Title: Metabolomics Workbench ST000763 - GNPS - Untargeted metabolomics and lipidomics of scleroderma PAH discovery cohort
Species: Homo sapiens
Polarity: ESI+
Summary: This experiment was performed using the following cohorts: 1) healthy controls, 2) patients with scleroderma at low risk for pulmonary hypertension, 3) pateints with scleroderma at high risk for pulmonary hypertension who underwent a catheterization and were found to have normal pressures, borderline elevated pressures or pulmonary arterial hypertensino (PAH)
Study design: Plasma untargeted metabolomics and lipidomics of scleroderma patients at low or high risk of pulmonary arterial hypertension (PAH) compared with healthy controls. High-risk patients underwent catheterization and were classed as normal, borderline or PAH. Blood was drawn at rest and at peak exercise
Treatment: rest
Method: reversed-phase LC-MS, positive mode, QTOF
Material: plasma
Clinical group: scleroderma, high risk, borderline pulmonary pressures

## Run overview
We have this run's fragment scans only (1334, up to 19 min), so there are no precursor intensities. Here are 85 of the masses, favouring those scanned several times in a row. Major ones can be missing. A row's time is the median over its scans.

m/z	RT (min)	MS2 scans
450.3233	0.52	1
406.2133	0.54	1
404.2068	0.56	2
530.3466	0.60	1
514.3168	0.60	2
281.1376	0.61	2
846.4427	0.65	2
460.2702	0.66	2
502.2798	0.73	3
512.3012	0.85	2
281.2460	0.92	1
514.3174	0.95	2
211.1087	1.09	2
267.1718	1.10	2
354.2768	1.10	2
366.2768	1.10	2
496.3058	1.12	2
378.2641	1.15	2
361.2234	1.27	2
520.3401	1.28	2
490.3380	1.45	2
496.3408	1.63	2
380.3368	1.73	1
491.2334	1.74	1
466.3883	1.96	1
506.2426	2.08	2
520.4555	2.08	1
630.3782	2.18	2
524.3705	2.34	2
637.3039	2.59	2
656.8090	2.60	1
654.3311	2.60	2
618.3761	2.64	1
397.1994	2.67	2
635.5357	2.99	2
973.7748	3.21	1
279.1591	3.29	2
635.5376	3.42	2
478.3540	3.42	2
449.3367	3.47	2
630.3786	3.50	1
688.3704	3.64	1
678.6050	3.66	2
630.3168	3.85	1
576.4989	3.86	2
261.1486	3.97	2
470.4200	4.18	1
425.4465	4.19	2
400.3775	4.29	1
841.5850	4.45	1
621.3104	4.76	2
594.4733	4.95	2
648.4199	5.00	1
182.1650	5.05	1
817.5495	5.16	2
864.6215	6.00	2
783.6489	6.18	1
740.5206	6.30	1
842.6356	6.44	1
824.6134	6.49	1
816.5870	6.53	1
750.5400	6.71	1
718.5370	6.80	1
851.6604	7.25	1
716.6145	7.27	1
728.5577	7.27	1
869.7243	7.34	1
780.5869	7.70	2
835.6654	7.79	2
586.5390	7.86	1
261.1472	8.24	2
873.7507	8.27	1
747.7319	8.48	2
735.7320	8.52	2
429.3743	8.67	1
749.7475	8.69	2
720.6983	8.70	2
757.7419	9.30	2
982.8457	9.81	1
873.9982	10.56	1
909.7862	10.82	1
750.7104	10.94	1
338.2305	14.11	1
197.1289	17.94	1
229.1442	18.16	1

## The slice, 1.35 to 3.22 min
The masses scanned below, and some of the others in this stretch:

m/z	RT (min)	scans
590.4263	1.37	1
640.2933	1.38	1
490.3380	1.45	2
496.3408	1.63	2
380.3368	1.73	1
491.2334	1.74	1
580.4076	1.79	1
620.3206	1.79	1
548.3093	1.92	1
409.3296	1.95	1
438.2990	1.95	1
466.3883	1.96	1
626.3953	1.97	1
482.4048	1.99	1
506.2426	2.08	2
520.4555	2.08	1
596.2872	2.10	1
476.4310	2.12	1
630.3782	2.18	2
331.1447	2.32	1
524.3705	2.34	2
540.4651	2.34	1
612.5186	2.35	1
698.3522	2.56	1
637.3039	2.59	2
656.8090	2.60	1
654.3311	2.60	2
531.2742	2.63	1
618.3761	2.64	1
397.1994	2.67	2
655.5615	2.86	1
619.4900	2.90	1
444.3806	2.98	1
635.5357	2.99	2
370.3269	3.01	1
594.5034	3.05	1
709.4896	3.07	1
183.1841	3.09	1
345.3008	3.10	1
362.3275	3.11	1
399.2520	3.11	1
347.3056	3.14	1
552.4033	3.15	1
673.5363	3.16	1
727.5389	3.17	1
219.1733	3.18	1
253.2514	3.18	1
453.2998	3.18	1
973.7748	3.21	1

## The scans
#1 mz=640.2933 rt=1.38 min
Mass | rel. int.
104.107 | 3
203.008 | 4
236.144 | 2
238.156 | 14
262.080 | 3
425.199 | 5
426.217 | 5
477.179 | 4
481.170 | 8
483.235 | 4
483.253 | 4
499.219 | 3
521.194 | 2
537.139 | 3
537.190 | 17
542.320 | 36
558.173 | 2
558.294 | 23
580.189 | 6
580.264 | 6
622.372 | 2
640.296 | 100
Losses from the precursor: H3PO4 to 542.320. By mass alone: 104.107 C5H14NO+.

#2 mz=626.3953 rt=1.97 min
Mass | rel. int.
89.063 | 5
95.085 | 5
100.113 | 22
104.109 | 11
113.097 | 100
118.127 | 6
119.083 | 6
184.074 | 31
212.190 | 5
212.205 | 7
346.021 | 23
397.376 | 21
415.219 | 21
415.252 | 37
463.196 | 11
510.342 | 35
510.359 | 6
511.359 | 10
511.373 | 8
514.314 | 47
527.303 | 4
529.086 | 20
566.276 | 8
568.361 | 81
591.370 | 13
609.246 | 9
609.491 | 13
By mass alone: 113.097 C7H13O+, 95.085 C7H11+.

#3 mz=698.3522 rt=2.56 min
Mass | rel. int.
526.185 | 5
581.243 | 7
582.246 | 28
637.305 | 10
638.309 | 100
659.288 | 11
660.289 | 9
Candidate ion formulas, none certain: C38H52NO11+, score 0.13.

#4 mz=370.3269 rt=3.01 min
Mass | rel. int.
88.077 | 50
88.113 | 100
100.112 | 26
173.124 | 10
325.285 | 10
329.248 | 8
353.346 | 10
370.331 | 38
By mass alone: 100.112 C6H14N+, 88.113 C5H14N+.

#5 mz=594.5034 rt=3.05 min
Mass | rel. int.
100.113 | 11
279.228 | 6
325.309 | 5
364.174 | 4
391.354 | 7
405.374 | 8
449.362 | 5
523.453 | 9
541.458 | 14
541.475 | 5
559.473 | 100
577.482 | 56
Likely formula C36H64O5 ([M+NH4]+, ion C36H68NO5+). (p = 0.85)

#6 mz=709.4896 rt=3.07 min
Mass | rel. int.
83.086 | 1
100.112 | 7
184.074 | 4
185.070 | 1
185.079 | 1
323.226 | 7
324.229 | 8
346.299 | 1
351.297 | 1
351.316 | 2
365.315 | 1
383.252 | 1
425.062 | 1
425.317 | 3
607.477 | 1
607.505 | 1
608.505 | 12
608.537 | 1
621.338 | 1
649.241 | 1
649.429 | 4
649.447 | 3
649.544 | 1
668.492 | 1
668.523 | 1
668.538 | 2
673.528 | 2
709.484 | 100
By mass alone: 100.112 C6H14N+, 83.086 C6H11+.

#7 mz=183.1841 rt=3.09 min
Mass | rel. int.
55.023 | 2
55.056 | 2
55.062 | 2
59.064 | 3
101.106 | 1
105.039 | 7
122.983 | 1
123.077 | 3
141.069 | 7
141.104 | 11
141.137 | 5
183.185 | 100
Losses from the precursor: C3H6 to 141.137. Ion formula probably C11H23N2+. This scan alone may not settle the call.

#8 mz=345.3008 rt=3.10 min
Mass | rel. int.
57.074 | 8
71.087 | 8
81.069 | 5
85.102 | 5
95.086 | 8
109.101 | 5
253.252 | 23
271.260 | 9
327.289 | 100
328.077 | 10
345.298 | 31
A weak lead: MG 17:0, C20H40O4, [M+H]+. (p = 0.62)

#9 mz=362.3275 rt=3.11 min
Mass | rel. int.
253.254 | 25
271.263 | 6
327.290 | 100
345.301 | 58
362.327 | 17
Comes out with scan 8, and together they fit one molecule, C20H40O4, as [M+H]+ there and [M+NH4]+ here. Losses from the precursor: NH3 to 345.301. Likely the lipid MG 17:0 (C20H40O4, [M+NH4]+). (p = 0.83)

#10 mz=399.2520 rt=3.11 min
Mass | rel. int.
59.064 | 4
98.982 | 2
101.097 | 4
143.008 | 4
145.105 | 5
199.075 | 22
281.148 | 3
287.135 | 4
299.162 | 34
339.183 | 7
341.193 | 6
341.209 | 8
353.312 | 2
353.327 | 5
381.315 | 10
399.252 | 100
[M+H]+ of C18H39O7P; a weak lead is Tri(butoxyethyl)phosphate, CCCCOCCOP(=O)(OCCOCCCC)OCCOCCCC or something close to it.

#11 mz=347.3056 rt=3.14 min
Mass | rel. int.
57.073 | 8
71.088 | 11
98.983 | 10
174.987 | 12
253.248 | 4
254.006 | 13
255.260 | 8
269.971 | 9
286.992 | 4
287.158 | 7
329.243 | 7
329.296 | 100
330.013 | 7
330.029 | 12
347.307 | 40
Losses from the precursor: H2O to 329.296. Ion formula probably C20H44O2P+. This scan alone may not settle the call. (p = 0.69).
Structure candidates for C20H43O2P [M+H]+, most likely first: didecylphosphinic acid, CCCCCCCCCCP(=O)(O)CCCCCCCCCC, p=24%; something else, p=76%

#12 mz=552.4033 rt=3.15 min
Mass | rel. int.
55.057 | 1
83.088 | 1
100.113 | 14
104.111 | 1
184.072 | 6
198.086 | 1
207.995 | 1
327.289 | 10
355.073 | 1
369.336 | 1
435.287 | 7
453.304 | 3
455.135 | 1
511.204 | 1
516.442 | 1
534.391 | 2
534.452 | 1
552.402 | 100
Ion formula probably C28H59NO7P+. This scan alone may not settle the call.

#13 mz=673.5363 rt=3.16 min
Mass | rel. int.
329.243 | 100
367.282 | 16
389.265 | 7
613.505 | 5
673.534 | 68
Candidate ion formulas, none certain: C37H73N2O8+, score 0.39.

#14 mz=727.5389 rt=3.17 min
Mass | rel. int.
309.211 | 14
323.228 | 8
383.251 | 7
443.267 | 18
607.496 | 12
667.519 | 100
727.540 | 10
Losses from the precursor: C2H4O2 to 667.519. Candidate ion formulas, none certain: C38H81O8P2+, score 0.23.

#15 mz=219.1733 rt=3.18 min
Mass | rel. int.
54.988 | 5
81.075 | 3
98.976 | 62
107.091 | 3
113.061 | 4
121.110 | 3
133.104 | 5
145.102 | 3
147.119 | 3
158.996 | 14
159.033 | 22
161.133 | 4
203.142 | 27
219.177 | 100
By mass alone: 161.133 C12H17+, 145.102 C11H13+.

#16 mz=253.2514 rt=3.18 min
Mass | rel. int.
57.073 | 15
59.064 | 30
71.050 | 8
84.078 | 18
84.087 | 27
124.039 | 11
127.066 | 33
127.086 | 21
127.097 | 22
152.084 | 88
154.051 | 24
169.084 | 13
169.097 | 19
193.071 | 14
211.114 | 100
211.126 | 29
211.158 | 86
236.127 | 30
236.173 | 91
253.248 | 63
By mass alone: 71.050 C4H7O+.

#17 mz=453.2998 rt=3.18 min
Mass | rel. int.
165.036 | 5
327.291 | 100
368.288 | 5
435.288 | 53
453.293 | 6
Likely formula C22H45O7P ([M+H]+, ion C22H46O7P+). (p = 0.84).
Structure candidates for C22H45O7P [M+H]+, most likely first: CCCCCCCCCCCCCCCCC(=O)OCC(O)COP(=O)(OC)OC (in silico), p=15%; something else, p=85%

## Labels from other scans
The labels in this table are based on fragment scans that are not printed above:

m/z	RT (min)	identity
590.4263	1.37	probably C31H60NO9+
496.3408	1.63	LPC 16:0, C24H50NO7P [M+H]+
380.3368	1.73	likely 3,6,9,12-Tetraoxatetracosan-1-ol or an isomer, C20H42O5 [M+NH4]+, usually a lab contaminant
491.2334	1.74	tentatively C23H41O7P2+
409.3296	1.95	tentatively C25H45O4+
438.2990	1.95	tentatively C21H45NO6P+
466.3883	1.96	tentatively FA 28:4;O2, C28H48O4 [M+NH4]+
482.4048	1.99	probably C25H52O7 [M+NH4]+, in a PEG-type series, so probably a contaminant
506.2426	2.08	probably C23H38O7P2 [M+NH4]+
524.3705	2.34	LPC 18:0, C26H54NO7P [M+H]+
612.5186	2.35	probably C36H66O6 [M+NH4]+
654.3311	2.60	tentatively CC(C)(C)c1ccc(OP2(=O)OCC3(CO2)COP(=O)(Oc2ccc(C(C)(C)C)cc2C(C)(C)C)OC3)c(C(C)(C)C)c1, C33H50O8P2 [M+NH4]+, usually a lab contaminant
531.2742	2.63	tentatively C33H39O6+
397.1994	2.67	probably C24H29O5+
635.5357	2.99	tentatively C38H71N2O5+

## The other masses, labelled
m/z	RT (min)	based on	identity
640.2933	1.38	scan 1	not assigned
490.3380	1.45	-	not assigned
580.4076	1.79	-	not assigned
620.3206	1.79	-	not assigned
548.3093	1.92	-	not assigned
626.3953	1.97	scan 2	not assigned
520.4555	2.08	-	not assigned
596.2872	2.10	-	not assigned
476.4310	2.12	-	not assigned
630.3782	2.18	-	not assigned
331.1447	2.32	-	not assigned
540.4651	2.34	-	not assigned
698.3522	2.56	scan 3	not assigned
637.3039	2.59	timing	probably [M+H]+ of the molecule that gives 654.3311 (C33H50O8P2), usually a lab contaminant
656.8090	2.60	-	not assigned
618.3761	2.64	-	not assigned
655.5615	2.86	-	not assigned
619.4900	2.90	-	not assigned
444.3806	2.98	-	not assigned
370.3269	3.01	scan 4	not assigned
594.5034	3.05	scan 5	probably C36H64O5 [M+NH4]+
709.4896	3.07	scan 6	not assigned
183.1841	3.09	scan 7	tentatively C11H23N2+
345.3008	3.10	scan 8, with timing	probably [M+H]+ of the molecule that gives 362.3275 (likely MG 17:0)
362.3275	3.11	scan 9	likely MG 17:0, C20H40O4 [M+NH4]+
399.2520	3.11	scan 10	tentatively Tri(butoxyethyl)phosphate or an isomer, C18H39O7P [M+H]+, usually a lab contaminant
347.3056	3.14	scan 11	tentatively C20H44O2P+
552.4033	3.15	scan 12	tentatively C28H59NO7P+
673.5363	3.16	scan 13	not assigned
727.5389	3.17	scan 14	not assigned
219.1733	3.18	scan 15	not assigned
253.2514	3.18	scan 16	not assigned
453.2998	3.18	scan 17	probably C22H45O7P [M+H]+
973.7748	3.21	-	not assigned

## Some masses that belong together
- At 2.60 min, 2 masses probably come from one molecule, tentatively CC(C)(C)c1ccc(OP2(=O)OCC3(CO2)COP(=O)(Oc2ccc(C(C)(C)C)cc2C(C)(C)C)OC3)c(C(C)(C)C)c1 (C33H50O8P2), usually a lab contaminant: 654.3311 [M+NH4]+ and 637.3039 [M+H]+.
- At 3.11 min, 2 masses probably come from one molecule, likely MG 17:0 (C20H40O4): 362.3275 [M+NH4]+ and 345.3008 [M+H]+.